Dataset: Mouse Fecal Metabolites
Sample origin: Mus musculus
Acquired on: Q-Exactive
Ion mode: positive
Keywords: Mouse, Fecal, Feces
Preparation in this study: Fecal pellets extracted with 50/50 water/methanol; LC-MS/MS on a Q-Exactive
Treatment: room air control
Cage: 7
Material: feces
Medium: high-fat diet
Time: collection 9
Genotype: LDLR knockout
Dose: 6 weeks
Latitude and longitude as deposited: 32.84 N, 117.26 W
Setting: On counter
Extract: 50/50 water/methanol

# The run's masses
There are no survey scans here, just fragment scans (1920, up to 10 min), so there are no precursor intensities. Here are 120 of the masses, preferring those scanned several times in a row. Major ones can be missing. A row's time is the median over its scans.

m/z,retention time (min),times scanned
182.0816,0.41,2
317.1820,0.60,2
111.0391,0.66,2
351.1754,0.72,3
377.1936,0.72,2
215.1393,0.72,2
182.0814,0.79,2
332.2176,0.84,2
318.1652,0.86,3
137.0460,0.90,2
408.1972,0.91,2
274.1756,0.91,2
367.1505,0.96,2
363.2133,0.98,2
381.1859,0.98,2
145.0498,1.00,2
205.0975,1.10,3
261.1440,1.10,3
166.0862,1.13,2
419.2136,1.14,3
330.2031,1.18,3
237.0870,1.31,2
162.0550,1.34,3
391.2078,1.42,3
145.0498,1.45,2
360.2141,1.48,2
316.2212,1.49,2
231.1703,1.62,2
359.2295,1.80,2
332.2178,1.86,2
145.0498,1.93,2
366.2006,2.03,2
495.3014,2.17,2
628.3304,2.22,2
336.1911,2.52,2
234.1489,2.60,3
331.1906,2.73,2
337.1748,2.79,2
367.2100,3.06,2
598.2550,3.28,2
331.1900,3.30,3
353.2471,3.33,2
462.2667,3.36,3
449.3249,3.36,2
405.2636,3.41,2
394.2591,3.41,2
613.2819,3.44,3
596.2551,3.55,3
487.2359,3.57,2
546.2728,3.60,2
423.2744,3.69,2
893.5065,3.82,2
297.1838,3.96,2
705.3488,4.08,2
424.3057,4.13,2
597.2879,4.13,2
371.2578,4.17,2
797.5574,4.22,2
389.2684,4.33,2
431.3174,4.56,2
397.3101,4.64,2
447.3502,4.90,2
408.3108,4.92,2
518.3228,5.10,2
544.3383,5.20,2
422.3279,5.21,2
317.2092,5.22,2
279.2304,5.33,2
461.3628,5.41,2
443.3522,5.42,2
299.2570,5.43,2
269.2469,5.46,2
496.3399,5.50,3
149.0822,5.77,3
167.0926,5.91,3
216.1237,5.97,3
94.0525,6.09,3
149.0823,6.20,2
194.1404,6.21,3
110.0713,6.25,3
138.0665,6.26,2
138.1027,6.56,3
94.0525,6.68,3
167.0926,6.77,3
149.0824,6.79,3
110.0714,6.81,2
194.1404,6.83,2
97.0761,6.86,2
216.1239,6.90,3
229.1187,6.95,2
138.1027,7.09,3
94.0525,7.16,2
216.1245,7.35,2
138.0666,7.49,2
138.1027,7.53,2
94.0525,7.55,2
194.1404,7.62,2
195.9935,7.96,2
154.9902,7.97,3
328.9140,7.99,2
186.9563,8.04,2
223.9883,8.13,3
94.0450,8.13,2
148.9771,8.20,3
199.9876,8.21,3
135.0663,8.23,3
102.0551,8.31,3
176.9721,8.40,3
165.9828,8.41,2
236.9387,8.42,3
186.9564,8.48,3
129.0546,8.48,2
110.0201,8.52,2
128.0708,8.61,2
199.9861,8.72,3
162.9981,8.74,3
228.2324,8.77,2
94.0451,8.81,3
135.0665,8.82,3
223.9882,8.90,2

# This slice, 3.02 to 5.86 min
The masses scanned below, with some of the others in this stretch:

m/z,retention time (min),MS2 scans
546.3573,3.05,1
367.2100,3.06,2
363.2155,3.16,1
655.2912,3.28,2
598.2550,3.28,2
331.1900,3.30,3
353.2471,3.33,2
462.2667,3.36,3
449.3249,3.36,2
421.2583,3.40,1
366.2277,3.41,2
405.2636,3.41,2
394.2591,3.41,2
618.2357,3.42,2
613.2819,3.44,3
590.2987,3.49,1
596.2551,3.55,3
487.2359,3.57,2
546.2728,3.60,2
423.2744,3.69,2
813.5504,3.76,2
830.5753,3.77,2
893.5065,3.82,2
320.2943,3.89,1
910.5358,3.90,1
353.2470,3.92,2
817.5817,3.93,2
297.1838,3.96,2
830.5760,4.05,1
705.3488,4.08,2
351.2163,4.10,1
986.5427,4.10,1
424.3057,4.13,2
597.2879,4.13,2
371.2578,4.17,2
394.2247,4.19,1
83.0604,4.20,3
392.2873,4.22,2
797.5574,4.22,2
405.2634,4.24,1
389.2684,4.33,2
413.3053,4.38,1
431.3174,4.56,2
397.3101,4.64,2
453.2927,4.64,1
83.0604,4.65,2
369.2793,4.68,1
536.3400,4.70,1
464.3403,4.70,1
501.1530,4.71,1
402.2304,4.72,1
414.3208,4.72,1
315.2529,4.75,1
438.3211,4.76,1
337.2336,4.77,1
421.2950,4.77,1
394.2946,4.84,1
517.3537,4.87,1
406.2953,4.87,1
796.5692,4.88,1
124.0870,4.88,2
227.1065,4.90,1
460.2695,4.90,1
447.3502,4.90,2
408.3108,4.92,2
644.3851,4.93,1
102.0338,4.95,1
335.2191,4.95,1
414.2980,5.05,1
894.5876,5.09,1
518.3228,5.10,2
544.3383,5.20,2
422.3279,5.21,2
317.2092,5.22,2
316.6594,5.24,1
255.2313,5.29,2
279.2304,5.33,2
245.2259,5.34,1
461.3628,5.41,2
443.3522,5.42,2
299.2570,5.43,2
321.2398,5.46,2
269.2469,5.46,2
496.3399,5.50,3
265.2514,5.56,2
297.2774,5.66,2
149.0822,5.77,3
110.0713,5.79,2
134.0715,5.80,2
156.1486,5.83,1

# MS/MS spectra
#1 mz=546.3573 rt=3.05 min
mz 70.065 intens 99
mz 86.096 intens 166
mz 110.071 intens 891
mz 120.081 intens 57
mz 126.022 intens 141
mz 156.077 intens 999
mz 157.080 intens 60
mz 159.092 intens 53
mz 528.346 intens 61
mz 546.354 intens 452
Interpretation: [M+H]+ of C30H47N3O6; best candidate, uncertain: CC(CCC(=O)O)C1CCC2C3C(O)CC4CC(NC(Cc5cnc[nH]5)C(=O)O)CCC4(C)C3CC(O)C12C.
Candidates for C30H47N3O6 [M+H]+, with the chance of each: CC(CCC(=O)O)C1CCC2C3C(O)CC4CC(NC(Cc5cnc[nH]5)C(=O)O)CCC4(C)C3CC(O)C12C: 56%; none of these: 44%
Peak assignments: m/z 70.065 C4H8N+; m/z 86.096 C5H12N+; m/z 110.071 C5H8N3+; m/z 120.081 C8H10N+; m/z 156.077 C6H10N3O2+; m/z 159.092 C10H11N2+; m/z 528.346 C30H46N3O5+ loss of H2O; m/z 546.354 C30H48N3O6+ precursor

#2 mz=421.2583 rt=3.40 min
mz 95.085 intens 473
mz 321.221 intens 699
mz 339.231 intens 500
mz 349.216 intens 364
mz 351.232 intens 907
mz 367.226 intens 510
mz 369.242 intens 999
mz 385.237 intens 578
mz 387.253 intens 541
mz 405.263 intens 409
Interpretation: Composition C24H37O6+; not identified further.
Peak assignments: m/z 95.085 C7H11+; m/z 321.221 C23H29O+; m/z 339.231 C23H31O2+; m/z 349.216 C24H29O2+; m/z 367.226 C24H31O3+ loss of 3 H2O; m/z 385.237 C24H33O4+ loss of 2 H2O

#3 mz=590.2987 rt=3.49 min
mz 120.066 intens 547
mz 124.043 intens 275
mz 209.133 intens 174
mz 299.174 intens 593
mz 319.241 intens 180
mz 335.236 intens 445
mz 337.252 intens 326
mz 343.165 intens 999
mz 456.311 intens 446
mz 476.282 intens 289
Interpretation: Ion C28H48NO10S+, likely [M+H]+ of C28H47NO10S; structure open.
Candidates for C28H47NO10S [M+H]+, with the chance of each: CC(O)C(NC(=O)CCC(C)C1CCC2C3C(O)CC4CC(OS(=O)(=O)O)CCC4(C)C3CC(O)C12C)C(=O)O (in silico): 6%; CC(CCC(=O)NC(C(=O)O)C(C)OS(=O)(=O)O)C1CCC2C3C(O)CC4CC(O)CCC4(C)C3CC(O)C12C (in silico): 5%; none of these: 89%
Peak assignments: m/z 120.066 C4H10NO3+; m/z 124.043 C3H10NO2S+; m/z 209.133 C16H17+; m/z 299.174 C15H25NO5+•; m/z 319.241 C24H31+; m/z 456.311 C25H44O7+•; m/z 476.282 C27H42NO4S+

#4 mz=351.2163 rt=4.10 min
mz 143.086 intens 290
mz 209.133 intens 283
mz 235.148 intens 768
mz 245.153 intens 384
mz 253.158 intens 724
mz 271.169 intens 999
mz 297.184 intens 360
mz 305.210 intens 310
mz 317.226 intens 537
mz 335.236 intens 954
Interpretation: Reads as calcium adduct ion (CaC18H35N2S+).

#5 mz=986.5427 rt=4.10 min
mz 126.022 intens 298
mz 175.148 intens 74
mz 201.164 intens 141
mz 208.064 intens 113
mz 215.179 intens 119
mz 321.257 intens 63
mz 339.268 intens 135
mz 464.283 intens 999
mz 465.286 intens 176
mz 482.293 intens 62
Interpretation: Unassigned.

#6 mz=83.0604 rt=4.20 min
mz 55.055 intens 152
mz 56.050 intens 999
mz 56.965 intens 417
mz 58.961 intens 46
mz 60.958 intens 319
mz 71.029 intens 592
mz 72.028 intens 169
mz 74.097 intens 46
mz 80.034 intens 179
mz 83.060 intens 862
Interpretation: Composition C4H7N2+; not identified further. This scan alone may not settle the call.

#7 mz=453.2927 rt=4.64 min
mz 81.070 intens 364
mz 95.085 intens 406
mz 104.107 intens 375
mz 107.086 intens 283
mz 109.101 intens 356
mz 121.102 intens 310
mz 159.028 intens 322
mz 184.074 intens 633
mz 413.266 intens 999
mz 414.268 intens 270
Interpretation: Low-mass fragments fit 121.102 C9H13+, 109.101 C8H13+, 107.086 C8H11+, 104.107 C5H14NO+, 95.085 C7H11+, 81.070 C6H9+. Often a marker: 104.107 (choline); isomers are possible.

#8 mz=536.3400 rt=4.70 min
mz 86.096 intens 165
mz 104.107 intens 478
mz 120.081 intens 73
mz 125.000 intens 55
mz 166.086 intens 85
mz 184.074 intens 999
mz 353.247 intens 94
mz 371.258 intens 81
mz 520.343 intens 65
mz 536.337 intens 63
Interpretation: Low-mass fragments fit 120.081 C8H10N+, 104.107 C5H14NO+, 86.096 C5H12N+. Often a marker: 104.107 (choline); isomers are possible.

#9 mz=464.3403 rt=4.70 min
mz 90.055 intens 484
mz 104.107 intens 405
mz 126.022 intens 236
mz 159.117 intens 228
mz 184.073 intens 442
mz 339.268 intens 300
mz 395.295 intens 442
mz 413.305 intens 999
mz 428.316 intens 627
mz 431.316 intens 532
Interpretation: Low-mass fragments fit 159.117 C12H15+, 104.107 C5H14NO+, 90.055 C3H8NO2+. Often a marker: 104.107 (choline); isomers are possible.

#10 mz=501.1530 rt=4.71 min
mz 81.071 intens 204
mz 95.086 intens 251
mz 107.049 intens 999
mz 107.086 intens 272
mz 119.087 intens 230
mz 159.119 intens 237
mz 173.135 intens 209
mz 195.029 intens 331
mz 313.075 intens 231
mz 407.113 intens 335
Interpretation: Composition C29H25O8+; not identified further. This scan alone may not settle the call.

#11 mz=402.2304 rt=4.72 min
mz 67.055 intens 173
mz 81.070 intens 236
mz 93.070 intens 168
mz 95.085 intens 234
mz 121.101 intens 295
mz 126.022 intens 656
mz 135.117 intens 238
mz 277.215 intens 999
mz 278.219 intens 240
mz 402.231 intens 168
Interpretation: Tentatively the lipid FA 18:3;O amide of taurine (C20H35NO5S, [M+H]+).
Peak assignments: m/z 67.055 C5H7+; m/z 81.070 C6H9+; m/z 93.070 C7H9+; m/z 95.085 C7H11+; m/z 121.101 C9H13+; m/z 126.022 C2H8NO3S+; m/z 135.117 C10H15+; m/z 277.215 C18H29O2+; m/z 402.231 C20H36NO5S+ precursor

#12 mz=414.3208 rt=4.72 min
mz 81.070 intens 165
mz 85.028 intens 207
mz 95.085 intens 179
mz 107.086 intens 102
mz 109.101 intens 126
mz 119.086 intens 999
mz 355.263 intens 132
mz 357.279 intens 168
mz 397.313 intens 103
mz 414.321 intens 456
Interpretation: Tentative composition C23H44NO5+.
Peak assignments: m/z 81.070 C6H9+; m/z 85.028 C4H5O2+; m/z 95.085 C7H11+; m/z 107.086 C8H11+; m/z 109.101 C8H13+; m/z 119.086 C9H11+; m/z 414.321 C23H44NO5+ precursor

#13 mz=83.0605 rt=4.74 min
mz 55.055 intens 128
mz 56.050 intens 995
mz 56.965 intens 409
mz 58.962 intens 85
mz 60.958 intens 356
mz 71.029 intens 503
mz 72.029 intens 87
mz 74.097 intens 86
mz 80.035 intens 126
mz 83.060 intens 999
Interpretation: Composition C4H7N2+; not identified further. This scan alone may not settle the call.

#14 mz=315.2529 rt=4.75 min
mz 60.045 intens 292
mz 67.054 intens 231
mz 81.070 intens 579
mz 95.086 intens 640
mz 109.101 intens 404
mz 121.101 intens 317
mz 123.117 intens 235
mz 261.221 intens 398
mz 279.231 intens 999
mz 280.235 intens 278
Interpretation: Ion C18H35O4+, likely [M+H]+ of C18H34O4; structure open.
Candidates for C18H34O4 [M+H]+, with the chance of each: 18-hydroxy-(9,10)-epoxy-octadecanoate, O=C(O)CCCCCCCC1OC1CCCCCCCCO: 10%; none of these: 90%
Peak assignments: m/z 67.054 C5H7+; m/z 81.070 C6H9+; m/z 95.086 C7H11+; m/z 109.101 C8H13+; m/z 121.101 C9H13+; m/z 123.117 C9H15+; m/z 261.221 C18H29O+ loss of 3 H2O; m/z 279.231 C18H31O2+ loss of 2 H2O

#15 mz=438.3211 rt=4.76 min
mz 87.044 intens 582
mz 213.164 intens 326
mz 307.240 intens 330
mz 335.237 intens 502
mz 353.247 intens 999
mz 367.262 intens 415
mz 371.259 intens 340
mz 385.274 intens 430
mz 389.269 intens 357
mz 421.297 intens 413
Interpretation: Likely COC(=O)CCC(C)C1CCC2C3C(O)CC4CC(O)CCC4(C)C3CC(=O)C12C or a close isomer (C25H40O5, [M+NH4]+).
Candidates for C25H40O5 [M+NH4]+, with the chance of each: COC(=O)CCC(C)C1CCC2C3C(O)CC4CC(O)CCC4(C)C3CC(=O)C12C: 45%; COC(=O)CCC(C)C1CCC2C3CCC4CC(O)CCC4(C)C3C(O)C(=O)C12C: 5%; COC(=O)CCC(C)C1CCC2C3CCC4CC(O)CCC4(C)C3CC(=O)OC12C: 5%; none of these: 45%
Peak assignments: m/z 87.044 C4H7O2+; m/z 213.164 C16H21+; m/z 307.240 C23H31+; m/z 335.237 C24H31O+; m/z 353.247 C24H33O2+; m/z 367.262 C25H35O2+; m/z 371.259 C24H35O3+; m/z 385.274 C25H37O3+ loss of 2 H2O + NH3; m/z 389.269 C24H37O4+; m/z 421.297 C25H41O5+ loss of NH3

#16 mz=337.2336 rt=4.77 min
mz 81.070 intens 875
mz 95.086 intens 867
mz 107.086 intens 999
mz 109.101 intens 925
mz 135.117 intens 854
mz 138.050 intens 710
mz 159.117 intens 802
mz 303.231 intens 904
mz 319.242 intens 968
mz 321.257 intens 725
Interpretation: Comes out with scan 14, and together they fit one molecule, C18H34O4, as [M+H]+ there and [M+Na]+ here. The ion is then C18H34NaO4+.
Peak assignments: m/z 81.070 C6H9+; m/z 95.086 C7H11+; m/z 107.086 C8H11+; m/z 109.101 C8H13+; m/z 135.117 C10H15+; m/z 159.117 C12H15+

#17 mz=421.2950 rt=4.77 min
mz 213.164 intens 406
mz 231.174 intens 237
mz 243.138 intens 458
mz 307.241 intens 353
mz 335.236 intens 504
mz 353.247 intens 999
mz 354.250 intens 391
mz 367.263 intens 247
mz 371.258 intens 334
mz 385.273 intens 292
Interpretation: Appears at about the same time as scan 15, and together they fit one molecule, C25H40O5, as [M+NH4]+ there and [M+H]+ here. [M+H]+ of C25H40O5; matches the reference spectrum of COC(=O)CCC(C)C1CCC2C3C(O)CC4CC(O)CCC4(C)C3CC(=O)C12C.
Peak assignments: m/z 213.164 C16H21+; m/z 231.174 C16H23O+; m/z 307.241 C23H31+; m/z 353.247 C24H33O2+; m/z 367.263 C25H35O2+ loss of 3 H2O; m/z 371.258 C24H35O3+; m/z 385.273 C25H37O3+ loss of 2 H2O

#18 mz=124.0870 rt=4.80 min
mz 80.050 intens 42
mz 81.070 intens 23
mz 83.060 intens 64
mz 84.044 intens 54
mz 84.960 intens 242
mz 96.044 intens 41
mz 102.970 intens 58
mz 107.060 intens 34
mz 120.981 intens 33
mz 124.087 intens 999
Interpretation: Tentative composition C6H10N3+. This ion alone may not settle the call.

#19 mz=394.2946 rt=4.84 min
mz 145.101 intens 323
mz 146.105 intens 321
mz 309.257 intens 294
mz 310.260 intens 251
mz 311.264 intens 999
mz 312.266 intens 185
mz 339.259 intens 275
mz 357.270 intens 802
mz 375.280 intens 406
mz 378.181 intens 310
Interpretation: Composition C23H40NO4+; not identified further. This scan alone may not settle the call.

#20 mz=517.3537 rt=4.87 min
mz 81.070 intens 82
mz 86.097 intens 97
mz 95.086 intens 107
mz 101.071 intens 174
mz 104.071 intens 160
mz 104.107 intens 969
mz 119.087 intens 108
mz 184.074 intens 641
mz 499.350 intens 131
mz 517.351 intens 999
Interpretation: Low-mass fragments fit 104.107 C5H14NO+, 104.071 C4H10NO2+, 101.071 C4H9N2O+, 95.086 C7H11+, 86.097 C5H12N+, 81.070 C6H9+. Often a marker: 104.107 (choline); isomers are possible.

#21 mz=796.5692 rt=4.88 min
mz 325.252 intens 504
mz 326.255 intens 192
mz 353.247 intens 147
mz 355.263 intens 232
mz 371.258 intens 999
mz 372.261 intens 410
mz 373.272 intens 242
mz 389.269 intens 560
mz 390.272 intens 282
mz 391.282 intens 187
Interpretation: Tentative composition C48H78NO8+.
Candidates for C48H74O8 [M+NH4]+, with the chance of each: CC(CCC(=O)O)C1CCC2C3CCC4CC(OC(=O)CCC(C)C5CCC6C7C(O)CC8CC(O)CCC8(C)C7CC(=O)C56C)CCC4(C)C3CC(=O)C12C (in silico): 13%; none of these: 87%
Peak assignments: m/z 325.252 C23H33O+; m/z 353.247 C24H33O2+; m/z 355.263 C24H35O2+; m/z 371.258 C24H35O3+; m/z 373.272 C24H37O3+; m/z 389.269 C24H37O4+; m/z 391.282 C24H39O4+

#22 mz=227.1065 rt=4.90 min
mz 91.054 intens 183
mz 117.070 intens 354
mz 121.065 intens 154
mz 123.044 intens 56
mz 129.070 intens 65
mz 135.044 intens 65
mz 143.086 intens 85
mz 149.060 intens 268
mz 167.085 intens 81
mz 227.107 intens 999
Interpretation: [M+H]+ of C15H14O2; best candidate, uncertain: Pinosylvin methyl ether, COc1cc(O)cc(C=Cc2ccccc2)c1. Class: Stilbenes.
Candidates for C15H14O2 [M+H]+, with the chance of each: Pinosylvin methyl ether, COc1cc(O)cc(C=Cc2ccccc2)c1: 65%; C=C1C(OC)=CC(=O)C1C=Cc1ccccc1: 4%; 5-methoxy-2-[(E)-2-phenylethenyl]phenol, COc1ccc(C=Cc2ccccc2)c(O)c1: 3%; none of these: 28%
Peak assignments: m/z 91.054 C7H7+; m/z 117.070 C9H9+; m/z 121.065 C8H9O+; m/z 123.044 C7H7O2+; m/z 129.070 C10H9+ loss of C5H6O2; m/z 135.044 C8H7O2+ loss of C7H8; m/z 143.086 C11H11+ loss of C4H4O2; m/z 149.060 C9H9O2+ loss of C6H6; m/z 167.085 C13H11+ loss of C2H4O2; m/z 227.107 C15H15O2+ precursor

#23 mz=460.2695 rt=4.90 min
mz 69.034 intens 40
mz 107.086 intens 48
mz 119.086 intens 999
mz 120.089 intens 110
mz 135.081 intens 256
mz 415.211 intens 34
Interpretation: Low-mass fragments fit 119.086 C9H11+. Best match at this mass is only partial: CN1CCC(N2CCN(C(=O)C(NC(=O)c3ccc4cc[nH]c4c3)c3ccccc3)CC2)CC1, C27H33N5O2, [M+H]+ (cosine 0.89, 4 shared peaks).

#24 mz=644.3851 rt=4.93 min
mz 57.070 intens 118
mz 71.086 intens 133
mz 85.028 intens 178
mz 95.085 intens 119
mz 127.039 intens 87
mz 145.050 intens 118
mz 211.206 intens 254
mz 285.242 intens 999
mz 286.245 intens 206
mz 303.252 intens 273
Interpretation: Tentative composition C29H58NO14+.
Peak assignments: m/z 57.070 C4H9+; m/z 71.086 C5H11+; m/z 85.028 C4H5O2+; m/z 95.085 C7H11+; m/z 127.039 C6H7O3+; m/z 145.050 C6H9O4+; m/z 211.206 C14H27O+; m/z 285.242 C17H33O3+; m/z 303.252 C17H35O4+

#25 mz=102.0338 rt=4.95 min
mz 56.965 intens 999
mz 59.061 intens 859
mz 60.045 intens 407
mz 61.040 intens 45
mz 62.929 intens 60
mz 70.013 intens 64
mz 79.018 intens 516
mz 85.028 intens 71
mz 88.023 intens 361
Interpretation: No annotation.

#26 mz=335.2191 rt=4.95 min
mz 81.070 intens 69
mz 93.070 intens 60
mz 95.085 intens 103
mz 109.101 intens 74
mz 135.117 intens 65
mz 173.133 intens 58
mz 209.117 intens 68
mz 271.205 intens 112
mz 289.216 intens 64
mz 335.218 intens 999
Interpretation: Low-mass fragments fit 135.117 C10H15+, 109.101 C8H13+, 95.085 C7H11+, 93.070 C7H9+, 81.070 C6H9+. Candidate ion formulas, none certain: C18H32NaO4+, score 0.09. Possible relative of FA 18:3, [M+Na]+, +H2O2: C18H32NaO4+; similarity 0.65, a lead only.

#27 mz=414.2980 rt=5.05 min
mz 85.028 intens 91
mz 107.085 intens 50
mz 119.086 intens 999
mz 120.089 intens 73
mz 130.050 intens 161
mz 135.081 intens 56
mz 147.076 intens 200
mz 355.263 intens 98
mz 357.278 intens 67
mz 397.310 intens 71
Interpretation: Tentative composition C26H40NO3+.
Peak assignments: m/z 85.028 C4H5O2+; m/z 107.085 C8H11+; m/z 119.086 C9H11+; m/z 130.050 C5H8NO3+; m/z 135.081 C9H11O+; m/z 355.263 C24H35O2+ loss of C2H5NO; m/z 357.278 C24H37O2+ loss of C2H3NO

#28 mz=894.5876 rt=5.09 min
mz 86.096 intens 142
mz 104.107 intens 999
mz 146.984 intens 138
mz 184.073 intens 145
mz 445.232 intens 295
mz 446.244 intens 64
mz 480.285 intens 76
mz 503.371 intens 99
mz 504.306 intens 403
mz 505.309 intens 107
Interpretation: Low-mass fragments fit 104.107 C5H14NO+, 86.096 C5H12N+. Often a marker: 104.107 (choline); isomers are possible.

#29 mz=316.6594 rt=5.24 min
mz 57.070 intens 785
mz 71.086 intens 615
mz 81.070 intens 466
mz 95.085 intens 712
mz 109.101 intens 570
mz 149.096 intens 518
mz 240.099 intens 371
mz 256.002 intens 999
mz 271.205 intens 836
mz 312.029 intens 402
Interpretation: Low-mass fragments fit 109.101 C8H13+, 95.085 C7H11+, 81.070 C6H9+, 71.086 C5H11+, 57.070 C4H9+.

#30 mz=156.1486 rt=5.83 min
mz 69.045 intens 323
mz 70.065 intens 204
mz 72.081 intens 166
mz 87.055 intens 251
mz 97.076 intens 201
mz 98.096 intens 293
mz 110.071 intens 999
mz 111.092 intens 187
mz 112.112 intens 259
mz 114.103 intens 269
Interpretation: Ion C8H18N3+, likely [M+H]+ of C8H17N3; structure open.
Peak assignments: m/z 69.045 C3H5N2+ loss of C5H13N; m/z 70.065 C4H8N+ loss of C4H10N2; m/z 72.081 C4H10N+ loss of C4H8N2; m/z 97.076 C5H9N2+ loss of C3H9N; m/z 98.096 C6H12N+ loss of C2H6N2; m/z 111.092 C6H11N2+ loss of C2H7N; m/z 112.112 C7H14N+ loss of CH4N2; m/z 114.103 C5H12N3+ loss of C3H6

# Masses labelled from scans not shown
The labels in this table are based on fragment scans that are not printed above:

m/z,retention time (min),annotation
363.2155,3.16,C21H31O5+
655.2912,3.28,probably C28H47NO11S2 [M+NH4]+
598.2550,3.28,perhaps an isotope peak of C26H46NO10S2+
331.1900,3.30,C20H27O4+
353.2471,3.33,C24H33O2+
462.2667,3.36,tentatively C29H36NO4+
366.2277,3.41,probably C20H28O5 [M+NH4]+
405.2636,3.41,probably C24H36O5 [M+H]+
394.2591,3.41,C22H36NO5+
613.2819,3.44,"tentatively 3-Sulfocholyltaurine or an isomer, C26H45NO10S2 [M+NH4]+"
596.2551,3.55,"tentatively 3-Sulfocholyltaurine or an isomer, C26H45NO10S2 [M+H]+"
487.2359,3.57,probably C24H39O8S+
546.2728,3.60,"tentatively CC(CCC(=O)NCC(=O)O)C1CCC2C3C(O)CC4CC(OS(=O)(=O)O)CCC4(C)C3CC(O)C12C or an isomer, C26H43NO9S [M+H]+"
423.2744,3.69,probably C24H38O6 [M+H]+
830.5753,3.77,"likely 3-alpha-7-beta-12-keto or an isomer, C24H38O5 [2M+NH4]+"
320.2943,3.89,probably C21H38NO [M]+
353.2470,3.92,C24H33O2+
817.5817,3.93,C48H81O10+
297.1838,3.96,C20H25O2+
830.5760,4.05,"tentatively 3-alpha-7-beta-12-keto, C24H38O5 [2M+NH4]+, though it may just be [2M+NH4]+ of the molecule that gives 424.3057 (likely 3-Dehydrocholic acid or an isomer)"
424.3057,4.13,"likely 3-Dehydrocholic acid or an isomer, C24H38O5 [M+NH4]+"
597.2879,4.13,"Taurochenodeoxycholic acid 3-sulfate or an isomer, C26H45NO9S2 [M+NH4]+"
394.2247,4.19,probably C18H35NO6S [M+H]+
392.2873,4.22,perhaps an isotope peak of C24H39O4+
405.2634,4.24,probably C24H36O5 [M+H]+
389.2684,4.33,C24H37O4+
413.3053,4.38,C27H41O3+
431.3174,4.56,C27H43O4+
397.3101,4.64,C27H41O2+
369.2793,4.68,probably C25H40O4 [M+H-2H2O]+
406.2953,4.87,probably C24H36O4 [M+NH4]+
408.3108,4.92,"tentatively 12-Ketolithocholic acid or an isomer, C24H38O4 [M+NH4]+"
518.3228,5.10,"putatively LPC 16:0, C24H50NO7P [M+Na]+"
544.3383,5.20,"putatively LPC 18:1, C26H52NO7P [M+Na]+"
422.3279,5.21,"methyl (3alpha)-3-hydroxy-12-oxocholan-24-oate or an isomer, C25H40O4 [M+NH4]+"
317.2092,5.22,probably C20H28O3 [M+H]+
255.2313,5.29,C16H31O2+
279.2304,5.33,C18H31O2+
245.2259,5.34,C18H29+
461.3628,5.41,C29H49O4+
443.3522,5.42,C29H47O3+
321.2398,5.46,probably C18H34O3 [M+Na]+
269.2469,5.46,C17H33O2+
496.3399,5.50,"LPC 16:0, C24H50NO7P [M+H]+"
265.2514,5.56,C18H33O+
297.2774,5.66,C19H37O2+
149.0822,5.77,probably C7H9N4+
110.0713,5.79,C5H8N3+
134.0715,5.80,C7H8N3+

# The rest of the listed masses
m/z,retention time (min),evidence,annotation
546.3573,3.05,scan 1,"tentatively CC(CCC(=O)O)C1CCC2C3C(O)CC4CC(NC(Cc5cnc[nH]5)C(=O)O)CCC4(C)C3CC(O)C12C, C30H47N3O6 [M+H]+"
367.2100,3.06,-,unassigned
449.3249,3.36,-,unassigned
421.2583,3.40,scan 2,C24H37O6+
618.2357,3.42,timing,probably [M+Na]+ of the molecule that gives 613.2819 (tentatively 3-Sulfocholyltaurine or an isomer)
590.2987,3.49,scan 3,probably C28H47NO10S [M+H]+
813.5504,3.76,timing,probably [2M+H]+ of the molecule that gives 830.5753 (likely 3-alpha-7-beta-12-keto or an isomer)
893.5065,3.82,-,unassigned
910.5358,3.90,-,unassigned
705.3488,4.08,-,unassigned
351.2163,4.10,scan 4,probably a calcium adduct ion
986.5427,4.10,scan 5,unassigned
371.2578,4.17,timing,probably [M+H-2H2O]+ of the molecule that gives 424.3057 (likely 3-Dehydrocholic acid or an isomer)
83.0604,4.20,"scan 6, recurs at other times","probably C4H7N2+ (perhaps background, or a peak's tail)"
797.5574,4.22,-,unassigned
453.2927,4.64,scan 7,unassigned
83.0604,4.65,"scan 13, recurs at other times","probably C4H7N2+ (perhaps background, or a peak's tail)"
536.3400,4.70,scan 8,unassigned
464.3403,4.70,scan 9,unassigned
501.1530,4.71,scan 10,probably C29H25O8+
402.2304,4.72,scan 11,"tentatively FA 18:3;O amide of taurine, C20H35NO5S [M+H]+"
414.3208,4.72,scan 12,tentatively C23H44NO5+
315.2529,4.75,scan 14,probably C18H34O4 [M+H]+
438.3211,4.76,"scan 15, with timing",probably [M+NH4]+ of the molecule that gives 421.2950 (C25H40O5)
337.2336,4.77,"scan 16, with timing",probably [M+Na]+ of the molecule that gives 315.2529 (C18H34O4)
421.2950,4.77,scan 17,"putatively COC(=O)CCC(C)C1CCC2C3C(O)CC4CC(O)CCC4(C)C3CC(=O)C12C, C25H40O5 [M+H]+"
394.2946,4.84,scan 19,probably C23H40NO4+
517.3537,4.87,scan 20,unassigned
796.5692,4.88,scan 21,tentatively C48H78NO8+
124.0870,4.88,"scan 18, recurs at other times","tentatively C6H10N3+ (perhaps background, or a peak's tail)"
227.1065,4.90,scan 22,"tentatively Pinosylvin methyl ether, C15H14O2 [M+H]+"
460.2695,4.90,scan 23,unassigned
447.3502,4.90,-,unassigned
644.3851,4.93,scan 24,tentatively C29H58NO14+
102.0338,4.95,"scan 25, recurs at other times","unassigned (perhaps background, or a peak's tail)"
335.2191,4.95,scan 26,unassigned
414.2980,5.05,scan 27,tentatively C26H40NO3+
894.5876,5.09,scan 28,unassigned
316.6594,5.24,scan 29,unassigned
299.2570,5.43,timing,probably [M+H]+ of the molecule that gives 321.2398 (C18H34O3)
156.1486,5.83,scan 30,probably C8H17N3 [M+H]+

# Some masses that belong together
- At 3.44 min, 2 masses probably come from one molecule, tentatively 3-Sulfocholyltaurine or an isomer (C26H45NO10S2): 613.2819 [M+NH4]+ and 618.2357 [M+Na]+.
- At 3.77 min, 2 masses probably come from one molecule, likely 3-alpha-7-beta-12-keto or an isomer (C24H38O5): 830.5753 [2M+NH4]+ and 813.5504 [2M+H]+.
- At 4.13 min, 2 masses probably come from one molecule, likely 3-Dehydrocholic acid or an isomer (C24H38O5): 424.3057 [M+NH4]+ and 371.2578 [M+H-2H2O]+.
- At 4.75 min, 2 masses probably come from one molecule, C18H34O4: 315.2529 [M+H]+ and 337.2336 [M+Na]+.
- At 4.77 min, 2 masses probably come from one molecule, putatively COC(=O)CCC(C)C1CCC2C3C(O)CC4CC(O)CCC4(C)C3CC(=O)C12C (C25H40O5): 421.2950 [M+H]+ and 438.3211 [M+NH4]+.
- At 5.46 min, 2 masses probably come from one molecule, C18H34O3: 321.2398 [M+Na]+ and 299.2570 [M+H]+.